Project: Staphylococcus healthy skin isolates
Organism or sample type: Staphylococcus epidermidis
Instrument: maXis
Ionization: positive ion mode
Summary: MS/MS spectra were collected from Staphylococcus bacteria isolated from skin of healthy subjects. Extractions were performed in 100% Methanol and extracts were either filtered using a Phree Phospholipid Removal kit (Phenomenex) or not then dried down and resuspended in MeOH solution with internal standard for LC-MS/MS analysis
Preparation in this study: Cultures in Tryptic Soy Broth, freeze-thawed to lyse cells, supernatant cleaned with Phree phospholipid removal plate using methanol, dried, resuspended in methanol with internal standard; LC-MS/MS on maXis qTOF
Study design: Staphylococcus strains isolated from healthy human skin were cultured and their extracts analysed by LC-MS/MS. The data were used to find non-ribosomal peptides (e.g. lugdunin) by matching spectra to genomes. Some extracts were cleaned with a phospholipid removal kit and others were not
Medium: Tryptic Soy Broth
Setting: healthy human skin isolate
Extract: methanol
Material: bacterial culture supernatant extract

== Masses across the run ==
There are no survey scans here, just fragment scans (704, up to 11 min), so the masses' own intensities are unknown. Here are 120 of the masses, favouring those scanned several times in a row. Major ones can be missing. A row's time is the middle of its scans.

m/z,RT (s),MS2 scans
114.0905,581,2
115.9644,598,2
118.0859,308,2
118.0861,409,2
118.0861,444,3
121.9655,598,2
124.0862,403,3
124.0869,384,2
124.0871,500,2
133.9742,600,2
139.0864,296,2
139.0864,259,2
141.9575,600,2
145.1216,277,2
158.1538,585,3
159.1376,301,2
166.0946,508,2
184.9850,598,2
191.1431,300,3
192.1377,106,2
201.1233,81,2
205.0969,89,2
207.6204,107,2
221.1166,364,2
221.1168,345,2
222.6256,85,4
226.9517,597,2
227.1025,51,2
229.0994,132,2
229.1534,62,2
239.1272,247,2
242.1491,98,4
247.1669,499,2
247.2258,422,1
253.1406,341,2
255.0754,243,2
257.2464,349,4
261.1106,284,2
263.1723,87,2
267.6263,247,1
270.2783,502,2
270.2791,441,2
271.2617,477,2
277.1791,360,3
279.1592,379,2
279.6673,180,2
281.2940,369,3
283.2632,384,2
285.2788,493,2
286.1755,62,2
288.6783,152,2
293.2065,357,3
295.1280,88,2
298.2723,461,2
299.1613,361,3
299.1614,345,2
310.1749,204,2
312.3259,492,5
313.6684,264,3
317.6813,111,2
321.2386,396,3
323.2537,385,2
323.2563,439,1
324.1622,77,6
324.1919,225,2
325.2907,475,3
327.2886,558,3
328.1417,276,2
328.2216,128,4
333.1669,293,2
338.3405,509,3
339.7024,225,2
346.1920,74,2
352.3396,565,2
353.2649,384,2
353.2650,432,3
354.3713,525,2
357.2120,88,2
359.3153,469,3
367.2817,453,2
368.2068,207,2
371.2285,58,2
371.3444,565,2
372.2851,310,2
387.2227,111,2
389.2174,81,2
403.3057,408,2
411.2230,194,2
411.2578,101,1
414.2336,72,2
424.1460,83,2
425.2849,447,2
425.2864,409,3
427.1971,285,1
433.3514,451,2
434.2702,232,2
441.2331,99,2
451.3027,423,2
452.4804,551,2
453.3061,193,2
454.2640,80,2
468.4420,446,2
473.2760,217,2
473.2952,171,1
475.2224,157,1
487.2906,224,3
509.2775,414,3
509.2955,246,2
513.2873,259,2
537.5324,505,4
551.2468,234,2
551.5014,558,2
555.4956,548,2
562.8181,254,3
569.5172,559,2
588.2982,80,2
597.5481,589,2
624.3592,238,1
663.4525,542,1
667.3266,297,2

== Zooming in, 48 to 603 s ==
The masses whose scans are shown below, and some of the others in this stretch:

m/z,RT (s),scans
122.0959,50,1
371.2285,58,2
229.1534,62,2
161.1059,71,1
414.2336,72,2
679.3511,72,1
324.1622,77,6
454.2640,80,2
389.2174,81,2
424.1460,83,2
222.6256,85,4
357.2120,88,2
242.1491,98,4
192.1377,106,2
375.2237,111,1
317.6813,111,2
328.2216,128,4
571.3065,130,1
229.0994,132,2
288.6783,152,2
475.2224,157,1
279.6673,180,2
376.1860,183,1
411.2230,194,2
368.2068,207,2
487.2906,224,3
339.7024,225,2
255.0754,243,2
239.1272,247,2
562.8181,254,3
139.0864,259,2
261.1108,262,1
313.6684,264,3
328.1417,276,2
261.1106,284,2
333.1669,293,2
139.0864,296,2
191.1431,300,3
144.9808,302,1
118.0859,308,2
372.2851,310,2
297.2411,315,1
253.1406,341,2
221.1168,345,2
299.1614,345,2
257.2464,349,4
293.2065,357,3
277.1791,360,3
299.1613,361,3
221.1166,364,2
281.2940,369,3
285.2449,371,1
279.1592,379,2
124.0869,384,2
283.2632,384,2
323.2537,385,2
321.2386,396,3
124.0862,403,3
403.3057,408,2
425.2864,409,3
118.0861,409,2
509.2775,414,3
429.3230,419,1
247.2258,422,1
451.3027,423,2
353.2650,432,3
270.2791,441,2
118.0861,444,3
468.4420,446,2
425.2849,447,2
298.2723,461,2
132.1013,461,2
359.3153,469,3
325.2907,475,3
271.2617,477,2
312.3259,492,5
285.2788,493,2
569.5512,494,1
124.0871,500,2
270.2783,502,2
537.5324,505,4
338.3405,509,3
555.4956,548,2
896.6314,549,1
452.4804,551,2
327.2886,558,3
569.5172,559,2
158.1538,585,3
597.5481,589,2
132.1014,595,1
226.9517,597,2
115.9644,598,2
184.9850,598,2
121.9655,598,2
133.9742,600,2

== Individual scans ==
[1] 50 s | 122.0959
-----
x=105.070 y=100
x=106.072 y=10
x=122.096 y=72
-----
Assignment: Composition C8H12N+; not identified further. Confidence 1.00. Likely class: Benzene and substituted derivatives.
Annotated peaks:
105.070 = C8H9+ (NH3 lost)
122.096 = C8H12N+ (precursor)

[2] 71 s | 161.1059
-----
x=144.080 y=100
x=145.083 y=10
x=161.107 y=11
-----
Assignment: Ion C10H13N2+, likely [M+H]+ of C10H12N2; structure open. Confidence 0.97. Likely class: Indoles and derivatives.
Annotated peaks:
144.080 = C10H10N+ (NH3 lost)
161.107 = C10H13N2+ (precursor)
Chance of each structure for C10H12N2 [M+H]+:
Tryptamine, NCCc1c[nH]c2ccccc12: 0.20
something else: 0.80

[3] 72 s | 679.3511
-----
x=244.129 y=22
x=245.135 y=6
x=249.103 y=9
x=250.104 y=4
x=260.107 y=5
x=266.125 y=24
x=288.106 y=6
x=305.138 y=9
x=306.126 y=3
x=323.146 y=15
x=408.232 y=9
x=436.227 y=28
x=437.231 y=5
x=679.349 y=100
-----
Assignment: Ion C29H47N10O9+, likely [M+H]+ of C29H46N10O9; structure open. Confidence 0.92.
Chance of each structure for C29H46N10O9 [M+H]+:
CC(C)CC(NC(=O)CNC(=O)C(CCC(N)=O)NC(=O)C(N)Cc1cnc[nH]1)C(=O)N1CCCC1C(=O)NC(CCC(N)=O)C(=O)O: 0.46
CCC(C)C(NC(=O)CNC(=O)C(CCC(N)=O)NC(=O)C(N)Cc1cnc[nH]1)C(=O)N1CCCC1C(=O)NC(CCC(N)=O)C(=O)O (in silico): 0.05
something else: 0.49

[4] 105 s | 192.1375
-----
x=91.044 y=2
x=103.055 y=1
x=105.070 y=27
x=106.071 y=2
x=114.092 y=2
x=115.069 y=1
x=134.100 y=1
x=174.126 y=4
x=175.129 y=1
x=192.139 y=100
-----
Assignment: Ion C12H18NO+, likely [M+H]+ of C12H17NO; structure open. Confidence 0.85. Likely class: Benzene and substituted derivatives.
Annotated peaks:
103.055 = C8H7+ (C4H11NO lost)
105.070 = C8H9+ (C4H9NO lost)
114.092 = C6H12NO+ (C6H6 lost)
174.126 = C12H16N+ (H2O lost)
192.139 = C12H18NO+ (precursor)

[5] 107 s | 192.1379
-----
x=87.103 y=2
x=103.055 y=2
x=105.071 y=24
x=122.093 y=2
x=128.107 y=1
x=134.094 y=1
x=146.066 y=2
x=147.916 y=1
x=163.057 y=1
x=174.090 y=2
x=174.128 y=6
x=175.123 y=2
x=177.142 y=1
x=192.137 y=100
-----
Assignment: Ion C12H18NO+, likely [M+H]+ of C12H17NO; structure open. Confidence 0.99.
Annotated peaks:
103.055 = C8H7+ (C4H11NO lost)
105.071 = C8H9+ (C4H9NO lost)
128.107 = C7H14NO+ (C5H4 lost)
134.094 = C9H12N+ (C3H6O lost)
174.128 = C12H16N+ (H2O lost)
192.137 = C12H18NO+ (precursor)
Chance of each structure for C12H17NO [M+H]+:
N-Phenethylisobutyramide, CC(C)C(=O)NCCc1ccccc1: 0.16
schleiferon A, CC(=O)C(C)NCCc1ccccc1: 0.14
something else: 0.70

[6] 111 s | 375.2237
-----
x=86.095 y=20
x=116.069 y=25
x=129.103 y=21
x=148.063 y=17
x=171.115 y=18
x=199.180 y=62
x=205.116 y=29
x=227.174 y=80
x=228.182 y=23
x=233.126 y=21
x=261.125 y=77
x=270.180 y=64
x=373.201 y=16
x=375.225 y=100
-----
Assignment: Ion C16H31N4O6+, likely [M+H]+ of C16H30N4O6; structure open. Confidence 0.91.
Annotated peaks:
86.095 = C5H12N+
129.103 = C6H13N2O+
171.115 = C13H15+
199.180 = C11H23N2O+ (C5H8N2O5 lost)
205.116 = C8H17N2O4+ (C8H14N2O2 lost)
227.174 = C12H23N2O2+ (C4H8N2O4 lost)
261.125 = C14H17N2O3+
270.180 = C13H24N3O3+ (C3H7NO3 lost)
375.225 = C16H31N4O6+ (precursor)

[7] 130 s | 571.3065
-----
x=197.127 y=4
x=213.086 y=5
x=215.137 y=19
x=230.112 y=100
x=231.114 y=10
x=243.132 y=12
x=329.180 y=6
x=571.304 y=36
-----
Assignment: Ion C25H43N6O9+, likely [M+H]+ of C25H42N6O9; structure open. Confidence 0.99. Likely class: Polypeptides.
Annotated peaks:
230.112 = C9H16N3O4+
571.304 = C25H43N6O9+ (precursor)
Chance of each structure for C25H42N6O9 [M+H]+:
CCC(C)C(NC(=O)C(N)CCC(=O)O)C(=O)NC(C(=O)N1CCCC1C(=O)NC(CC(N)=O)C(=O)O)C(C)C: 0.49
something else: 0.51

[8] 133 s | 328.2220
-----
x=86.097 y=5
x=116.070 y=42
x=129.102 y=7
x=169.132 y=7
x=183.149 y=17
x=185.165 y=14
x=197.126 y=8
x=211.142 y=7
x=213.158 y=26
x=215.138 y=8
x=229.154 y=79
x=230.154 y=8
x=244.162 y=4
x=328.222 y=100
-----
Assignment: Ion C16H30N3O4+, likely [M+H]+ of C16H29N3O4; structure open. Confidence 0.96. Likely class: Carboxylic acids and derivatives.
Annotated peaks:
86.097 = C5H12N+
116.070 = C5H10NO2+
129.102 = C6H13N2O+ (C10H17NO3 lost)
169.132 = C9H17N2O+ (C7H13NO3 lost)
183.149 = C10H19N2O+ (C6H11NO3 lost)
185.165 = C10H21N2O+ (C6H9NO3 lost)
211.142 = C11H19N2O2+ (C5H11NO2 lost)
213.158 = C11H21N2O2+ (C5H9NO2 lost)
215.138 = C10H19N2O3+ (C6H11NO lost)
229.154 = C11H21N2O3+ (C5H9NO lost)
230.154 = C15H20NO+
328.222 = C16H30N3O4+ (precursor)

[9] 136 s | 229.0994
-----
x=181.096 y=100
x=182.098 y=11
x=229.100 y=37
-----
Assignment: [M+H]+ of C10H16N2O2S; a weak lead is cyclo(methionylpropyl), CSCCC1NC(=O)C2CCCN2C1=O or something close to it. Confidence 0.58.
Annotated peaks:
181.096 = C9H13N2O2+ (CH4S lost)
229.100 = C10H17N2O2S+ (precursor)

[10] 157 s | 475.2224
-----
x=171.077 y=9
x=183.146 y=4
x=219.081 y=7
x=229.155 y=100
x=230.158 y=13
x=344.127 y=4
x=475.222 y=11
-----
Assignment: Ion C20H35N4O7S+, likely [M+H]+ of C20H34N4O7S; structure open. Confidence 0.97.
Annotated peaks:
171.077 = C7H11N2O3+
229.155 = C11H21N2O3+
475.222 = C20H35N4O7S+ (precursor)
Chance of each structure for C20H34N4O7S [M+H]+:
CCC(C)C(NC(=O)C1CCCN1C(=O)C(CCSC)NC(=O)C(N)CC(=O)O)C(=O)O (in silico): 0.12
CSCCC(NC(=O)C(N)CC(=O)O)C(=O)N1CCCC1C(=O)NC(CC(C)C)C(=O)O (in silico): 0.04
something else: 0.84

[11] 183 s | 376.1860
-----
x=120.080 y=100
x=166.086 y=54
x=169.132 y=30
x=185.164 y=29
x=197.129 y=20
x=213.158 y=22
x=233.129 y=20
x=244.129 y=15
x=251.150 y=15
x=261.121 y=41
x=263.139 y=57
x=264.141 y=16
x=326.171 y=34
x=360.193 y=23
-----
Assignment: Ion C19H26N3O5+, likely [M+H]+ of C19H25N3O5; structure open. Confidence 0.96.
Annotated peaks:
120.080 = C8H10N+
166.086 = C9H12NO2+
169.132 = C9H17N2O+
185.164 = C10H21N2O+ (C9H5NO4 lost)
197.129 = C10H17N2O2+ (C9H9NO3 lost)
213.158 = C11H21N2O2+ (C8H5NO3 lost)
233.129 = C13H17N2O2+ (C6H9NO3 lost)
244.129 = C10H18N3O4+ (C9H8O lost)
261.121 = C14H17N2O3+ (C5H9NO2 lost)
263.139 = C14H19N2O3+ (C5H7NO2 lost)
326.171 = C15H24N3O5+ (C4H2 lost)

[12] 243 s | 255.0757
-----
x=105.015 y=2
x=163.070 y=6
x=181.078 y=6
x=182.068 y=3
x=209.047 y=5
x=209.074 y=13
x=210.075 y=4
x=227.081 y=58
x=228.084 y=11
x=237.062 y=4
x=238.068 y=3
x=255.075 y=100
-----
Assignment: Ion C14H11N2O3+, likely [M+H]+ of C14H10N2O3; structure open. This scan alone may not settle the call. Confidence 0.93.
Annotated peaks:
227.081 = C13H11N2O2+ (CO lost)
255.075 = C14H11N2O3+ (precursor)
Chance of each structure for C14H10N2O3 [M+H]+:
9H-Pyrido(3,4-b)indole-3-carboxylic acid, 1-acetyl-, CC(=O)c1nc(C(=O)O)cc2c1[nH]c1ccccc12: 0.13
O=C(O)c1cc2c([nH]c3ccccc32)c(C=CO)n1 (in silico): 0.04
5-methyl-4-oxo-1H-1,10-phenanthroline-2-carboxylic acid, Cc1cc2cccnc2c2[nH]c(C(=O)O)cc(=O)c12: 0.03
something else: 0.80

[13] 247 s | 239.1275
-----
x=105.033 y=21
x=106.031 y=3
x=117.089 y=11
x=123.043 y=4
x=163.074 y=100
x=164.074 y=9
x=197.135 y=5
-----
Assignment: Ion C13H19O4+, likely [M+H]+ of C13H18O4; structure open. Confidence 0.98. Likely class: Benzene and substituted derivatives.
Annotated peaks:
105.033 = C7H5O+ (C6H14O3 lost)
163.074 = C10H11O2+ (C3H8O2 lost)

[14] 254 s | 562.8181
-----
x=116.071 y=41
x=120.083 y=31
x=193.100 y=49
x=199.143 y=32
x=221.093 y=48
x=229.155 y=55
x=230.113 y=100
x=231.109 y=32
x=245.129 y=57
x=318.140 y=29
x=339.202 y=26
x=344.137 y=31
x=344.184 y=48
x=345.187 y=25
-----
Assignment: Fragments with one fitting formula: 116.071 C5H10NO2+.

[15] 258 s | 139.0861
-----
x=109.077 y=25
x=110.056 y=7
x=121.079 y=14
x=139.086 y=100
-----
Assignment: Ion C7H11N2O+, likely [M+H]+ of C7H10N2O; structure open. Confidence 0.90.
Annotated peaks:
109.077 = C6H9N2+ (CH2O lost)
139.086 = C7H11N2O+ (precursor)
Chance of each structure for C7H10N2O [M+H]+:
(2,5-dimethylpyrimidin-4-yl)methanol, Cc1ncc(C)c(CO)n1: 0.04
(1-prop-2-enylpyrazol-4-yl)methanol, C=CCn1cc(CO)cn1: 0.03
2-(4-methylpyrimidin-2-yl)ethanol, Cc1ccnc(CCO)n1: 0.03
something else: 0.90

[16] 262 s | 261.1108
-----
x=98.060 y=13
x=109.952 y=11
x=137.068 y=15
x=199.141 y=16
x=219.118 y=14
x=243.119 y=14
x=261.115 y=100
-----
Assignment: Tentative composition C15H17O4+. This scan alone may not settle the call.

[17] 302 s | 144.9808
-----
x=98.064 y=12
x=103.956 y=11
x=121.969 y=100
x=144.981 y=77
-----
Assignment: Likely inorganic or metal-containing ion. Confidence 0.80.

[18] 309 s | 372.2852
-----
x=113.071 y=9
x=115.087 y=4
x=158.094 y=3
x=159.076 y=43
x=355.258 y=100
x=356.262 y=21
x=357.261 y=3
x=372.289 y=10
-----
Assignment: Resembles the [M+H]+ spectrum of a known compound (CCCCCCCC(C)NC(CCCNC(N)=O)C(=O)O, m/z 302.2438); the precursor differs by +C4H6O. That gives C19H37N3O4 ([M+H]+). The formula is firmer than the structure.
Annotated peaks:
113.071 = C5H9N2O+
115.087 = C5H11N2O+
159.076 = C6H11N2O3+
355.258 = C19H35N2O4+ (NH3 lost)
372.289 = C19H38N3O4+ (precursor)

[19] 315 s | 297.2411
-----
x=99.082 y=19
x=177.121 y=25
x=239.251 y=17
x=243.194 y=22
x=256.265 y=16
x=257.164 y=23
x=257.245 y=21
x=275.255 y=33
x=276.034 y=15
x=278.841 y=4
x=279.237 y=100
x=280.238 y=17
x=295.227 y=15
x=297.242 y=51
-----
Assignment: Composition C18H33O3+; not identified further. This scan alone may not settle the call. Much of the strong signal is not assigned to this ion.

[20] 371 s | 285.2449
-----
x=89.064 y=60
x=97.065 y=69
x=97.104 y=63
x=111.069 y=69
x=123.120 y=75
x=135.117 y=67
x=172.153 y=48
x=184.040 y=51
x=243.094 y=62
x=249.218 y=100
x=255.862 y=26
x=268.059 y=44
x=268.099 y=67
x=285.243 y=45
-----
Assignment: Tentative composition C17H33O3+. This scan alone may not settle the call.

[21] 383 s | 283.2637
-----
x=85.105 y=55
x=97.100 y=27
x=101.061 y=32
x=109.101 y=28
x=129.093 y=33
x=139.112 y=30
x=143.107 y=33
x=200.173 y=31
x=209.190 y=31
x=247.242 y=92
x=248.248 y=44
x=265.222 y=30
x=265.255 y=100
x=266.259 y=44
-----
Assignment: Composition C18H35O2+; not identified further. Confidence 0.98. Likely class: Lactones.
Annotated peaks:
97.100 = C7H13+ (C11H22O2 lost)
101.061 = C5H9O2+ (C13H26 lost)
109.101 = C8H13+ (C10H22O2 lost)
139.112 = C9H15O+ (C9H20O lost)
143.107 = C8H15O2+ (C10H20 lost)
209.190 = C14H25O+ (C4H10O lost)
247.242 = C18H31+ (2 H2O lost)
265.255 = C18H33O+ (H2O lost)
Chance of each structure for C18H34O2 [M+H]+:
5-tetradecyloxolan-2-one, CCCCCCCCCCCCCCC1CCC(=O)O1: 0.47
6-tridecyloxan-2-one, CCCCCCCCCCCCCC1CCCC(=O)O1: 0.05
8-undecyloxocan-2-one, CCCCCCCCCCCC1CCCCCC(=O)O1: 0.05
something else: 0.43

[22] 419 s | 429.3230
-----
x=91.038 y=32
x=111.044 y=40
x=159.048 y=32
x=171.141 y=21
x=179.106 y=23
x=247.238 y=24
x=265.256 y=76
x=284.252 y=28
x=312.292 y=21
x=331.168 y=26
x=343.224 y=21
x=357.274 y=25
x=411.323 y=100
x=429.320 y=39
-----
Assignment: Tentative composition C24H45O6+. This scan alone may not settle the call. Much of the strong signal is not assigned to this ion.

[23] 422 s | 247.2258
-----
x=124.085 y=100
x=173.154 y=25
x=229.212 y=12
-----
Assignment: Tentative composition C14H31O3+. This ion alone may not settle the call.

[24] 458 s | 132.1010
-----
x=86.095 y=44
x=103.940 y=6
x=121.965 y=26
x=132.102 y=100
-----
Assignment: Ion C6H14NO2+, likely [M+H]+ of C6H13NO2; structure open. Confidence 0.93. Likely class: Carboxylic acids and derivatives.
Annotated peaks:
86.095 = C5H12N+ (CH2O2 lost)
132.102 = C6H14NO2+ (precursor)

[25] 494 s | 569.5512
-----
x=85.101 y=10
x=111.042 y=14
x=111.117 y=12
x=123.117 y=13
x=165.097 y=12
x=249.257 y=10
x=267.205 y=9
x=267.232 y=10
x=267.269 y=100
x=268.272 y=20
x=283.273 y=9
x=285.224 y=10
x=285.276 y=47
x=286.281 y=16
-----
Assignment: Tentative composition C36H73O4+. Confidence 0.59.
Annotated peaks:
85.101 = C6H13+
111.042 = C6H7O2+
111.117 = C8H15+
123.117 = C9H15+
249.257 = C18H33+
267.232 = C17H31O2+
267.269 = C18H35O+
285.276 = C18H37O2+

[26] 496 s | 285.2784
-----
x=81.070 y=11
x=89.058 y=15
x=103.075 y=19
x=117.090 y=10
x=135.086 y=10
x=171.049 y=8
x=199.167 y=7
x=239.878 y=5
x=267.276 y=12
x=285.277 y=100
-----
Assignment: [M+H]+ of C18H36O2; a weak lead is stearic acid, CCCCCCCCCCCCCCCCCC(=O)O or something close to it.

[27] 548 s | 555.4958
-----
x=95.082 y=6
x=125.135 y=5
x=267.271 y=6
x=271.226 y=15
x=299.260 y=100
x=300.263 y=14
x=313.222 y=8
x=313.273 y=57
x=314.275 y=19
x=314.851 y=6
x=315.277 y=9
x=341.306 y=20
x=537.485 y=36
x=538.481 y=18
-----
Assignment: Composition C34H67O5+; not identified further. Confidence 1.00.
Annotated peaks:
267.271 = C18H35O+
271.226 = C16H31O3+
299.260 = C18H35O3+
313.273 = C19H37O3+
341.306 = C21H41O3+
537.485 = C34H65O4+ (H2O lost)

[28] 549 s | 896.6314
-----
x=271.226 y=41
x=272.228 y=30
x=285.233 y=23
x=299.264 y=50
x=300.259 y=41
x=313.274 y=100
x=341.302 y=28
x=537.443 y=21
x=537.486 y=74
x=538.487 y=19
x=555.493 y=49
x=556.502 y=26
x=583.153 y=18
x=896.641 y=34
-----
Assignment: Level 4: C46H90NO15+.
Annotated peaks:
271.226 = C16H31O3+
313.274 = C19H37O3+
341.302 = C21H41O3+
537.486 = C34H65O4+
538.487 = C33H64NO4+
555.493 = C34H67O5+

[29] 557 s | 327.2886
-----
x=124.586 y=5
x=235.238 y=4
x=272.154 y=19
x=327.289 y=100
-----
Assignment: Tentative composition C20H39O3+. Possibly formed in the source.

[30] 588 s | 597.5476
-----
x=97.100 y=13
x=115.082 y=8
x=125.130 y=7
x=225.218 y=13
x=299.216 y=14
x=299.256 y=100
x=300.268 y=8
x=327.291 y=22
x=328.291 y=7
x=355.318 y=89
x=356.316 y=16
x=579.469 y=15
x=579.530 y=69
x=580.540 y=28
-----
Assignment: Tentative composition C37H73O5+. Confidence 0.58.
Annotated peaks:
97.100 = C7H13+
299.256 = C18H35O3+
327.291 = C20H39O3+
355.318 = C22H43O3+
579.530 = C37H71O4+ (H2O lost)

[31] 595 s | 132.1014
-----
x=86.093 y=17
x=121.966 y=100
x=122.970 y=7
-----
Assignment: Composition C6H14NO2+; not identified further. This scan alone may not settle the call. Much of the strong signal is not assigned to this ion.

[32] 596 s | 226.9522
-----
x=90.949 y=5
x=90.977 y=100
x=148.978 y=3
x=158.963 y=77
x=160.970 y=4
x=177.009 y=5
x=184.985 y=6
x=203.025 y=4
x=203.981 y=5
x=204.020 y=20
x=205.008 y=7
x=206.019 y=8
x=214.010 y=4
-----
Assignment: Likely salt cluster ion. Confidence 0.97.

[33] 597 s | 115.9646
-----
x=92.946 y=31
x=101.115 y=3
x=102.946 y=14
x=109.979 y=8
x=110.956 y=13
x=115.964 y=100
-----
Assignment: Likely inorganic or metal-containing ion. This scan alone may not settle the call. Confidence 0.77.

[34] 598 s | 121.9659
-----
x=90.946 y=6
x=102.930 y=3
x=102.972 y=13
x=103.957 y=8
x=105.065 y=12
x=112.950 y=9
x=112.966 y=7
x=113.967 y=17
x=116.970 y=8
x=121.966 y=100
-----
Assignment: Likely inorganic or metal-containing ion. This scan alone may not settle the call. Confidence 0.74.

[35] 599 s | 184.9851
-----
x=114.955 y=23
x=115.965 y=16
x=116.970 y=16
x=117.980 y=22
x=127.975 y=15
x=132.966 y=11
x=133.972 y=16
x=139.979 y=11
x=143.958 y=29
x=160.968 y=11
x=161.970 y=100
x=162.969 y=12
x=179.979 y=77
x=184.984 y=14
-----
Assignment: Likely inorganic or metal-containing ion. Confidence 0.80.

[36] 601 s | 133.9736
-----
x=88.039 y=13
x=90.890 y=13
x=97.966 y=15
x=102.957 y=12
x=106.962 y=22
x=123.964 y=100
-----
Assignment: Neutral losses: HCN to 106.962.

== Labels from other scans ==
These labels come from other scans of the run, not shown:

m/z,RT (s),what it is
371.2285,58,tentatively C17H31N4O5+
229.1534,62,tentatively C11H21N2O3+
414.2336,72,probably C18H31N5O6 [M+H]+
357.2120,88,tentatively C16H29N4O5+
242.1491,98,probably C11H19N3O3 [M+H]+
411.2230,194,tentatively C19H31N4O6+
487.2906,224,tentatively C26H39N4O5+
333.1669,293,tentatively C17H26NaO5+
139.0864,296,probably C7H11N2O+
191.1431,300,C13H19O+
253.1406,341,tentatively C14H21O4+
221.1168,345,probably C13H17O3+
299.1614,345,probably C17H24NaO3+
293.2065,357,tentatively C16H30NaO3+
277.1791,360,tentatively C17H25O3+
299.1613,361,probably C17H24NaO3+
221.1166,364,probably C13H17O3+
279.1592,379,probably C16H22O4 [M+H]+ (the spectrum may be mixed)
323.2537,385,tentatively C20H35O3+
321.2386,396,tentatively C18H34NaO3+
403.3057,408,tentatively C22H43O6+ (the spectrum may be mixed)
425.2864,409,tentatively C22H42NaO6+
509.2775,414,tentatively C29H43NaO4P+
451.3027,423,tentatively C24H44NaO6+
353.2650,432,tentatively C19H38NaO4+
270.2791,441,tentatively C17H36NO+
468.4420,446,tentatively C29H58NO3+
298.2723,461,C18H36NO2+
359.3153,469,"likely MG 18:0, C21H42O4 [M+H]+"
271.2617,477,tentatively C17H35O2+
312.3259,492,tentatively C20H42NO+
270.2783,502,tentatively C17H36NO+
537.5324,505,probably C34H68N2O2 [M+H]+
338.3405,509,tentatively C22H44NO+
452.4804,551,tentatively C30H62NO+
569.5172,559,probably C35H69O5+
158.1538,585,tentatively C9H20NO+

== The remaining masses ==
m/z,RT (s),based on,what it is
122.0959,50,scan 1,C8H12N+
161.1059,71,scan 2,probably C10H12N2 [M+H]+
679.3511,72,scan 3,probably C29H46N10O9 [M+H]+
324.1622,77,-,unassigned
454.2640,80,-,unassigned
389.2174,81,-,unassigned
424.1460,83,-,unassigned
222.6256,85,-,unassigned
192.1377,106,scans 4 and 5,probably C12H17NO [M+H]+
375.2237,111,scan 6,probably C16H30N4O6 [M+H]+
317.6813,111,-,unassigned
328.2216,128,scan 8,probably C16H29N3O4 [M+H]+
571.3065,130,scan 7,probably C25H42N6O9 [M+H]+
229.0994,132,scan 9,"tentatively cyclo(methionylpropyl) or an isomer, C10H16N2O2S [M+H]+"
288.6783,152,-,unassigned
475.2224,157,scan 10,probably C20H34N4O7S [M+H]+
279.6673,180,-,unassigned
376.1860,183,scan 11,probably C19H25N3O5 [M+H]+
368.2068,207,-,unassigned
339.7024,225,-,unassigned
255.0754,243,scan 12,probably C14H10N2O3 [M+H]+
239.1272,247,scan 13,probably C13H18O4 [M+H]+
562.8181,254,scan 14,unassigned
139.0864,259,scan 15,probably C7H10N2O [M+H]+
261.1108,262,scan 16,tentatively C15H17O4+
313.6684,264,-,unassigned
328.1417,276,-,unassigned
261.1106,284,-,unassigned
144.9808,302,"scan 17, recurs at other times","probably an inorganic or metal-containing ion (perhaps background, or a peak's tail)"
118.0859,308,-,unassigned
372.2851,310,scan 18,probably C19H37N3O4 [M+H]+
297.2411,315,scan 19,probably C18H33O3+ (the spectrum may be mixed)
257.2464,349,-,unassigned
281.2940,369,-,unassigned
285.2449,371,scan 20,tentatively C17H33O3+
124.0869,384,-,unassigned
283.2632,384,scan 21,C18H35O2+
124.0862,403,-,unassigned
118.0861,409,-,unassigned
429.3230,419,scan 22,tentatively C24H45O6+ (the spectrum may be mixed)
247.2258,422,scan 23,tentatively C14H31O3+
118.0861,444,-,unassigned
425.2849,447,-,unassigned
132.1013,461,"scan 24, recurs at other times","probably C6H13NO2 [M+H]+ (perhaps background, or a peak's tail)"
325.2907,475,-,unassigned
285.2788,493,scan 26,"tentatively stearic acid or an isomer, C18H36O2 [M+H]+"
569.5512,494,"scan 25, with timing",probably [2M+H]+ of the molecule that gives 285.2788 (tentatively stearic acid or an isomer)
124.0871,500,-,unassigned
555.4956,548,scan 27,C34H67O5+
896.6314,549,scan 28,C46H90NO15+
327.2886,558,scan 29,tentatively C20H39O3+
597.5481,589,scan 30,tentatively C37H73O5+
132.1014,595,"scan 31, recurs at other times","probably C6H14NO2+ (the spectrum may be mixed) (perhaps background, or a peak's tail)"
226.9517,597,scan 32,probably a salt cluster ion
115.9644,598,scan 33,probably an inorganic or metal-containing ion
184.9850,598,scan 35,probably an inorganic or metal-containing ion
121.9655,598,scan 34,probably an inorganic or metal-containing ion
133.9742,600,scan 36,unassigned

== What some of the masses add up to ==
- At 493 s, 2 masses probably come from one molecule, tentatively stearic acid or an isomer (C18H36O2): 285.2788 [M+H]+ and 569.5512 [2M+H]+.